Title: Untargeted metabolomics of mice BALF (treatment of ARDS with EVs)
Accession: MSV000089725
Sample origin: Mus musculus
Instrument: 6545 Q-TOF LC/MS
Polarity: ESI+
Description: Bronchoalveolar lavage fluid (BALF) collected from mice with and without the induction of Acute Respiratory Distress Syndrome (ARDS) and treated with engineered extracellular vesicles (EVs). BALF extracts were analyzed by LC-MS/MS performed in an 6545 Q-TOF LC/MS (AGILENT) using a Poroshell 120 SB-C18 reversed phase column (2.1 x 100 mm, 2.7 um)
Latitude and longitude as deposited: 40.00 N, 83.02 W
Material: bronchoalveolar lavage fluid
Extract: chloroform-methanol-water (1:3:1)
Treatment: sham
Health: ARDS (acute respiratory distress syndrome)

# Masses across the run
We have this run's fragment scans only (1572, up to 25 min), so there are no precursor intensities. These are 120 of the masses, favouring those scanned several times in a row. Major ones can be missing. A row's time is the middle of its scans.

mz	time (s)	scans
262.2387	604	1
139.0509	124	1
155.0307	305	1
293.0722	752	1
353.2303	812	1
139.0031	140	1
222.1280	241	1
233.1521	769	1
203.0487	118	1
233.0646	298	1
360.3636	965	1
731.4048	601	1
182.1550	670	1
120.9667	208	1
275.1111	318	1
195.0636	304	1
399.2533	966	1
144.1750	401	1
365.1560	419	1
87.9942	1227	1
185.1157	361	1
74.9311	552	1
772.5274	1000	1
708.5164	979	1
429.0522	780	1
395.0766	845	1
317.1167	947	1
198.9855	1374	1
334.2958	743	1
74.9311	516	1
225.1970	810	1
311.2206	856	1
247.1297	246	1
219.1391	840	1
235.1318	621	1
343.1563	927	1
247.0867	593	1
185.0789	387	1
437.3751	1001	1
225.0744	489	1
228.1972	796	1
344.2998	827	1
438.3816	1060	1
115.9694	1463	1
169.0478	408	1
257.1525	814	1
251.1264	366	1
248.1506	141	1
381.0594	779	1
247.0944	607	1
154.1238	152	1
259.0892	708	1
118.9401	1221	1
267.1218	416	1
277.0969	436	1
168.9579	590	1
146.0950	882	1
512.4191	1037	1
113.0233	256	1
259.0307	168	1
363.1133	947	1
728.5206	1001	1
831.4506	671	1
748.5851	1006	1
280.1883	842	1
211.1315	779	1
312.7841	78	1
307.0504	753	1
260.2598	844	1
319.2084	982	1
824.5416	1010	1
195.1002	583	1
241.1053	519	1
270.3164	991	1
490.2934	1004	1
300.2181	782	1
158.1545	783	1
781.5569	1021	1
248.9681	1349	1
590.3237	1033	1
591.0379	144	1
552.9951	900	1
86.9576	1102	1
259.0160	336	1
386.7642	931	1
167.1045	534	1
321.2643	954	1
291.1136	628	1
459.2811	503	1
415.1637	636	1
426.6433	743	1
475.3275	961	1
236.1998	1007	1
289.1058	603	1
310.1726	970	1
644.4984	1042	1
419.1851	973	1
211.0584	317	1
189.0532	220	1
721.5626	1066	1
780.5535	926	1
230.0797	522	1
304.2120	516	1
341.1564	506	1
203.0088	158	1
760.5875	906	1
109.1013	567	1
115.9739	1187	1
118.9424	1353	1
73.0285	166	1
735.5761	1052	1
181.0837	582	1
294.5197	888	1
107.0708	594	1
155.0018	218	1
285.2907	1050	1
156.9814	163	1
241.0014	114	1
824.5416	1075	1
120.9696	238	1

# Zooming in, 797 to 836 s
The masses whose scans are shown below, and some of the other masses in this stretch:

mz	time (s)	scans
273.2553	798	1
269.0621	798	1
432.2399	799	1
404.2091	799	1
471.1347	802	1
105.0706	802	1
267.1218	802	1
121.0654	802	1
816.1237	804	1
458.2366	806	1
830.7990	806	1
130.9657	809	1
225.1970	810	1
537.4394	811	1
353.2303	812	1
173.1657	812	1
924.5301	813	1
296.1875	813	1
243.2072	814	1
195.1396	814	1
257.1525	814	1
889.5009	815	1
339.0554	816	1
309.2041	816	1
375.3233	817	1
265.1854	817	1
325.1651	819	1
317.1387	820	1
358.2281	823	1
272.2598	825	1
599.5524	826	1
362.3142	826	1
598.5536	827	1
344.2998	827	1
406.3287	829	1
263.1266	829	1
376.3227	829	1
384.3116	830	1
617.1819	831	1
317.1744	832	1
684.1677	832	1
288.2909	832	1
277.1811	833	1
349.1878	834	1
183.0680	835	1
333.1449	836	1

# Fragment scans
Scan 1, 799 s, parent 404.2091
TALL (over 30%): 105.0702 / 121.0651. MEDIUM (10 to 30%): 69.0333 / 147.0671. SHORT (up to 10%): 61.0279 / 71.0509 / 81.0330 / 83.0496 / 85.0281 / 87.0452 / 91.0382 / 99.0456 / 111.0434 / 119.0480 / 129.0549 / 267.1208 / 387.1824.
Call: Likely formula C22H26O6 ([M+NH4]+, ion C22H30NO6+).
Fragment ions:
  129.0549 C6H9O3+
  121.0651 C8H9O+
  111.0434 C6H7O2+
  105.0702 C8H9+
  85.0281 C4H5O2+
  83.0496 C5H7O+
  69.0333 C4H5O+
Ranked candidates for C22H26O6 [M+NH4]+:
  Cc1ccc(C2OC3COC(c4ccc(C)cc4)OC3C(C(O)CO)O2)cc1 (0.38)
  Cc1ccc(C2OCC(C(O)C(O)C3COC(c4ccc(C)cc4)O3)O2)cc1 (0.09)
  Cc1ccccc1C1OC2COC(c3ccccc3C)OC2C(C(O)CO)O1 (0.04)
  Cc1ccc(C2OCC(C3OC(c4ccc(C)cc4)OC3C(O)CO)O2)cc1 (0.03)
  none of these (0.46)

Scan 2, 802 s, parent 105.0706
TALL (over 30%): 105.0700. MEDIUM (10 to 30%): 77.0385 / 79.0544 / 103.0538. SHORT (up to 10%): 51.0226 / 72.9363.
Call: Composition C8H9+; not identified further.
Fragment ions:
  105.0700 precursor
  79.0544 C6H7+
  77.0385 C6H5+
  51.0226 C4H3+

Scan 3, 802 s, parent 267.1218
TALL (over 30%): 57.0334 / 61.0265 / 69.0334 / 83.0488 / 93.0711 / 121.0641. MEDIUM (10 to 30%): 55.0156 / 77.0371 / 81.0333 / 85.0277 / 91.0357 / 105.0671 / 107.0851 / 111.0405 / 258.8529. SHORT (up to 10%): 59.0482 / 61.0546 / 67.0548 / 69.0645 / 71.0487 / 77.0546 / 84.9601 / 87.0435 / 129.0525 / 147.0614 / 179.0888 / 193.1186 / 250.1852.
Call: Composition C14H19O5+; not identified further.
Fragment ions:
  121.0641 C8H9O+
  107.0851 C8H11+
  93.0711 C7H9+
  85.0277 C4H5O2+
  83.0488 C5H7O+
  81.0333 C5H5O+
  71.0487 C4H7O+
  69.0334 C4H5O+
  57.0334 C3H5O+
Ranked candidates for C14H20O6 [M+H-H2O]+:
  Cc1ccc(C2OC(CO)C(O)C(C(O)CO)O2)cc1 (0.06)
  Cc1ccc(C2OCC(O)C(C(O)C(O)CO)O2)cc1 (0.06)
  none of these (0.88)

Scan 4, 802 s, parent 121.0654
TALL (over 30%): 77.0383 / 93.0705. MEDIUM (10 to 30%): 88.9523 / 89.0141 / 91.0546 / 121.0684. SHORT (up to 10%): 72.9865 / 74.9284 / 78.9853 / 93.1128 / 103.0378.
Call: Composition C8H9O+; not identified further. Likely class: Benzene and substituted derivatives.
Fragment ions:
  93.0705 C7H9+
  91.0546 C7H7+
  77.0383 C6H5+

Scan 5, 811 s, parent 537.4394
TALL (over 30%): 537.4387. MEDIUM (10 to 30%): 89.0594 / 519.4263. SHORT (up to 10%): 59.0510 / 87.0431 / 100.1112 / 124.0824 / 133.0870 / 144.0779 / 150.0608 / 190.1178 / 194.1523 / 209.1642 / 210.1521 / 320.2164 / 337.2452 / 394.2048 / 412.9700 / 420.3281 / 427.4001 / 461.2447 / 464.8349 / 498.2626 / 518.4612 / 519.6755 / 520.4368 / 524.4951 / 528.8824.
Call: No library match. No confident formula. Losses from the precursor: H2O to 519.4263.

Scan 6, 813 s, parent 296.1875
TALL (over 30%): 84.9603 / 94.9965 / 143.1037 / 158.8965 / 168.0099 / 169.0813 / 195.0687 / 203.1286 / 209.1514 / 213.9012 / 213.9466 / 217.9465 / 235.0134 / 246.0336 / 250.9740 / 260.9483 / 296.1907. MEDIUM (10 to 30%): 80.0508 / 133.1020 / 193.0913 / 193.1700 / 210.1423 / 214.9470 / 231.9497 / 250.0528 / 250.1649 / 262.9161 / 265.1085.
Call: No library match. No confident formula.

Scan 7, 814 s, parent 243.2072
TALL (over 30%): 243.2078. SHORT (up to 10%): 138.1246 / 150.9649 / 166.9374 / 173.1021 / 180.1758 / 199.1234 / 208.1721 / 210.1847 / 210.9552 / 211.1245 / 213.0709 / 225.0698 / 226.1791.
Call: Best ion formula, uncertain: C13H27N2O2+. Another ion of the same compound would help confirm this.

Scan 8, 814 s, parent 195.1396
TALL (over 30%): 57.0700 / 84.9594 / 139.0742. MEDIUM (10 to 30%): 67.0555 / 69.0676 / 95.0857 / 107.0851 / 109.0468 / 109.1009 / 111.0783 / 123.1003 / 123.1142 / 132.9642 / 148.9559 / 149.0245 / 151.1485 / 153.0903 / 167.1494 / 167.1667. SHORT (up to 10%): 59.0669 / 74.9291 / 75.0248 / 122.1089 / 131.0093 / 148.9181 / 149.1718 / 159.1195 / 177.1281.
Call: Likely formula C12H18O2 ([M+H]+, ion C12H19O2+). Some main peaks are unassigned, so the spectrum may be mixed.

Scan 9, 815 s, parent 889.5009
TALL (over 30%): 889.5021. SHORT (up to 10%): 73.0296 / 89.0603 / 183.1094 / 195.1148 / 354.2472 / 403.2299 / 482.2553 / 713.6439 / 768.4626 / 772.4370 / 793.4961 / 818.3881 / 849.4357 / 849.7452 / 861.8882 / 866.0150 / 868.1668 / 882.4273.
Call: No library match. No confident formula.

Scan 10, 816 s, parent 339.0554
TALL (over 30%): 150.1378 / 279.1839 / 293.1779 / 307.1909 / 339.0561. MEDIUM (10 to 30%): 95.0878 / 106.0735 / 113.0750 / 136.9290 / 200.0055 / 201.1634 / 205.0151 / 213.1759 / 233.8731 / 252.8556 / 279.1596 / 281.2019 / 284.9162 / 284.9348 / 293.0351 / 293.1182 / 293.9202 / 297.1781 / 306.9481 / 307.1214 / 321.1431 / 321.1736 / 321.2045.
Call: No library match. No confident formula.

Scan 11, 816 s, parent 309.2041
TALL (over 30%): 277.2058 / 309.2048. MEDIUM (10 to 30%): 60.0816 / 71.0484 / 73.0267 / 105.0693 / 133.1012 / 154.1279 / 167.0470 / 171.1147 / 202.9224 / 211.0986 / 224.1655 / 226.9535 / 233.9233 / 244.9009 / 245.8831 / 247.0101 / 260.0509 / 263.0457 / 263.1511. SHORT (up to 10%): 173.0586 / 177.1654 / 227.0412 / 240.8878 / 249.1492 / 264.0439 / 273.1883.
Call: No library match. No confident formula.

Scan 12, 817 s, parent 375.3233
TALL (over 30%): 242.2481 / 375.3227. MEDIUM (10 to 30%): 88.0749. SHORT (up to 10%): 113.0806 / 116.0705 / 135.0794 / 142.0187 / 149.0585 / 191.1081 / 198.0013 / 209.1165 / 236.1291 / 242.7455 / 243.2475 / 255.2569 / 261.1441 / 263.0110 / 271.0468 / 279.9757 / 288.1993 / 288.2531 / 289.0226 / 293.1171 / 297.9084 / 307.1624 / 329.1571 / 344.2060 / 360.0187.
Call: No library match. Formula candidates: C20H43N2O4+ 0.38.

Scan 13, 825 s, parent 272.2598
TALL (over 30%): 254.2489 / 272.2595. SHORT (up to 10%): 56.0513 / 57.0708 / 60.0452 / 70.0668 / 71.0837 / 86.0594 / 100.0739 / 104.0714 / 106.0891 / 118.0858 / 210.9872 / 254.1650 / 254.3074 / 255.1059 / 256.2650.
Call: Likely formula C16H33NO2 ([M+H]+, ion C16H34NO2+).
Fragment ions:
  272.2595 precursor
  254.2489 C16H32NO+
  86.0594 C4H8NO+
  57.0708 C4H9+
Ranked candidates for C16H33NO2 [M+H]+:
  CCCCCCCCCCCCN1CCOC(O)C1 (in silico) (0.11)
  none of these (0.89)

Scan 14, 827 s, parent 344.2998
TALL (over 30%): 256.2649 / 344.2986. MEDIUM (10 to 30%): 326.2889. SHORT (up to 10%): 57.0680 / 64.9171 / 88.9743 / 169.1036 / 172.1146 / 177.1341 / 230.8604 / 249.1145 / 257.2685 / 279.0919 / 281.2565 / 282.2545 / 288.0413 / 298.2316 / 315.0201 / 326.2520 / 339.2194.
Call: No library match. Formula candidates: C20H42NOS+ 0.27. Losses from the precursor: H2O to 326.2889.

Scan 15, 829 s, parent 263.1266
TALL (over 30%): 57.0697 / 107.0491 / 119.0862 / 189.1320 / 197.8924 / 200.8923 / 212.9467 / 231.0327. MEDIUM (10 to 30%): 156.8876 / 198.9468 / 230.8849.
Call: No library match. No confident formula.

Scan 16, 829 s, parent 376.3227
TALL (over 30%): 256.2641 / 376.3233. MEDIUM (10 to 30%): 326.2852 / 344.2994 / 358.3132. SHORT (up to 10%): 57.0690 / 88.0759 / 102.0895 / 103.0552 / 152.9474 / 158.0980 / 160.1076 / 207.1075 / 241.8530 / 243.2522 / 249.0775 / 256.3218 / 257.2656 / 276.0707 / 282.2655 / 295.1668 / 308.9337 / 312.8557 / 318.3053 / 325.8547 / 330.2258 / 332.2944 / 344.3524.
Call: Composition C24H42NO2+; not identified further.
Fragment ions:
  376.3233 precursor
  358.3132 C24H40NO+
  332.2944 C22H38NO+
  326.2852 C23H36N+
  256.2641 C16H34NO+
  158.0980 C11H12N+
  88.0759 C4H10NO+
  57.0690 C4H9+
Ranked candidates:
  methyl 4-(hexadecylamino)benzoate, CCCCCCCCCCCCCCCCNc1ccc(C(=O)OC)cc1 as [M+H]+ (0.14)
  1-Phenyloctadecane-1,3-dione, CCCCCCCCCCCCCCCC(=O)CC(=O)c1ccccc1 as [M+NH4]+ (0.07)
  N-[(1R)-2-hydroxy-1-phenylethyl]hexadecanamide, CCCCCCCCCCCCCCCC(=O)NC(CO)c1ccccc1 as [M+H]+ (0.05)
  none of these (0.74)

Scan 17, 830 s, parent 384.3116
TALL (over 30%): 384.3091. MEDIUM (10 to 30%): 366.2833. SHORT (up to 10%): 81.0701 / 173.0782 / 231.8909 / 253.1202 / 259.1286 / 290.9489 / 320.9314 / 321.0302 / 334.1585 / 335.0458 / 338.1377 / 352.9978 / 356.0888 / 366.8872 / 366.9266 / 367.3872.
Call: Best ion formula, uncertain: C20H43NNaO4+. Another ion of the same compound would help confirm this.

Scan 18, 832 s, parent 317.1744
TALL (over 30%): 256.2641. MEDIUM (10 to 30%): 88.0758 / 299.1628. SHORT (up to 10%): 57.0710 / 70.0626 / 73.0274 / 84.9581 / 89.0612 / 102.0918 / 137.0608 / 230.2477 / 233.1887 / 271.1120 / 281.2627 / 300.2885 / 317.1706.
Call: Best ion formula, uncertain: C17H26NaO4+. Another ion of the same compound would help confirm this. Some main peaks are unassigned, so the spectrum may be mixed.

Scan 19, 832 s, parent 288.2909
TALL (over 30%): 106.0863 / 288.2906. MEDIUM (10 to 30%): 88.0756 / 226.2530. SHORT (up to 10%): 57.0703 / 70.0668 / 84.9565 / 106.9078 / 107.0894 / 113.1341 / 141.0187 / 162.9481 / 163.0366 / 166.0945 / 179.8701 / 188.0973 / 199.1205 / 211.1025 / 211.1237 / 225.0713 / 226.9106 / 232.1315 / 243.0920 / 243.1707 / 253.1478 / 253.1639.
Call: Composition C17H38NO2+; not identified further.
Fragment ions:
  288.2906 precursor
  226.2530 C15H32N+
  106.0863 C4H12NO2+
  88.0756 C4H10NO+
  57.0703 C4H9+
Ranked candidates for C17H34O2 [M+NH4]+:
  Methyl hexadecanoate, CCCCCCCCCCCCCCCC(=O)OC (0.26)
  FA 17:0, CCCCCCCCCCCCCCCCC(=O)O (0.15)
  1-hydroxyheptadecan-3-one, CCCCCCCCCCCCCCC(=O)CCO (0.04)
  none of these (0.55)

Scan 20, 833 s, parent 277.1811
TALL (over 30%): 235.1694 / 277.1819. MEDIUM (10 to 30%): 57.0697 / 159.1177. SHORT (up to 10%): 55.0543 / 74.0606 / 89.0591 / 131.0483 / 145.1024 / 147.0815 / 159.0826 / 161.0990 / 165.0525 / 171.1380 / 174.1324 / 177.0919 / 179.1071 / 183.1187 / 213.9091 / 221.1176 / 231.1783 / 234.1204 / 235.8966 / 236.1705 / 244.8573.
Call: Composition C17H25O3+; not identified further.
Fragment ions:
  277.1819 precursor
  235.1694 C15H23O2+
  183.1187 C14H15+
  177.0919 C11H13O2+
  159.1177 C12H15+
  57.0697 C4H9+
  55.0543 C4H7+

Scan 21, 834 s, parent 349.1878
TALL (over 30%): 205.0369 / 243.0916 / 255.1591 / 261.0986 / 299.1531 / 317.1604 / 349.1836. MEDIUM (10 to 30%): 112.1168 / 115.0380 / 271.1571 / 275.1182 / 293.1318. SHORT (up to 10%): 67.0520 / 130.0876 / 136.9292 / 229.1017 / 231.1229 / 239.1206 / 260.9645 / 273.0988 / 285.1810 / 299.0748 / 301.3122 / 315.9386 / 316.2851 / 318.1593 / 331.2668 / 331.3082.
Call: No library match. No confident formula. Losses from the precursor: CH4O to 317.1604.

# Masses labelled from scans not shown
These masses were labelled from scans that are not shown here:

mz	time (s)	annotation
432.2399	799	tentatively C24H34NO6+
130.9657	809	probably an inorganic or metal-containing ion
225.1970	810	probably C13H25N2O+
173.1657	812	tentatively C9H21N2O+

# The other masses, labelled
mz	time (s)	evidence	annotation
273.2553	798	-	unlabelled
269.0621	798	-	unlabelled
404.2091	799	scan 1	probably C22H26O6 [M+NH4]+
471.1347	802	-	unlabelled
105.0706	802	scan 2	C8H9+
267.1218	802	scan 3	C14H19O5+
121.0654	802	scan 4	C8H9O+
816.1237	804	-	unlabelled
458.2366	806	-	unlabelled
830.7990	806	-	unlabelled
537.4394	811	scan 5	unlabelled
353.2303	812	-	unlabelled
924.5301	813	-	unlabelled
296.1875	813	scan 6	unlabelled
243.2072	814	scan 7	tentatively C13H27N2O2+
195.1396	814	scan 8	probably C12H18O2 [M+H]+ (the spectrum may be mixed)
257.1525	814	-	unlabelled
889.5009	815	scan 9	unlabelled
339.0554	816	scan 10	unlabelled
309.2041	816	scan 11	unlabelled
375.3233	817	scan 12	unlabelled
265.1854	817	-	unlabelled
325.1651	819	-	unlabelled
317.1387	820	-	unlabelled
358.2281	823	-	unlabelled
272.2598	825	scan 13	probably C16H33NO2 [M+H]+
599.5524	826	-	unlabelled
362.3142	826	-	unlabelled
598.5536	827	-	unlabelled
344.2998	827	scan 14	unlabelled
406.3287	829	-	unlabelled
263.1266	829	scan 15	unlabelled
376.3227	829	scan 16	C24H42NO2+
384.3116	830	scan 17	tentatively C20H43NNaO4+
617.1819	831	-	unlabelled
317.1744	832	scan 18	tentatively C17H26NaO4+ (the spectrum may be mixed)
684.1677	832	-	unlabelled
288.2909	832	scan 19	C17H38NO2+
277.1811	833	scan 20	C17H25O3+
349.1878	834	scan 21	unlabelled
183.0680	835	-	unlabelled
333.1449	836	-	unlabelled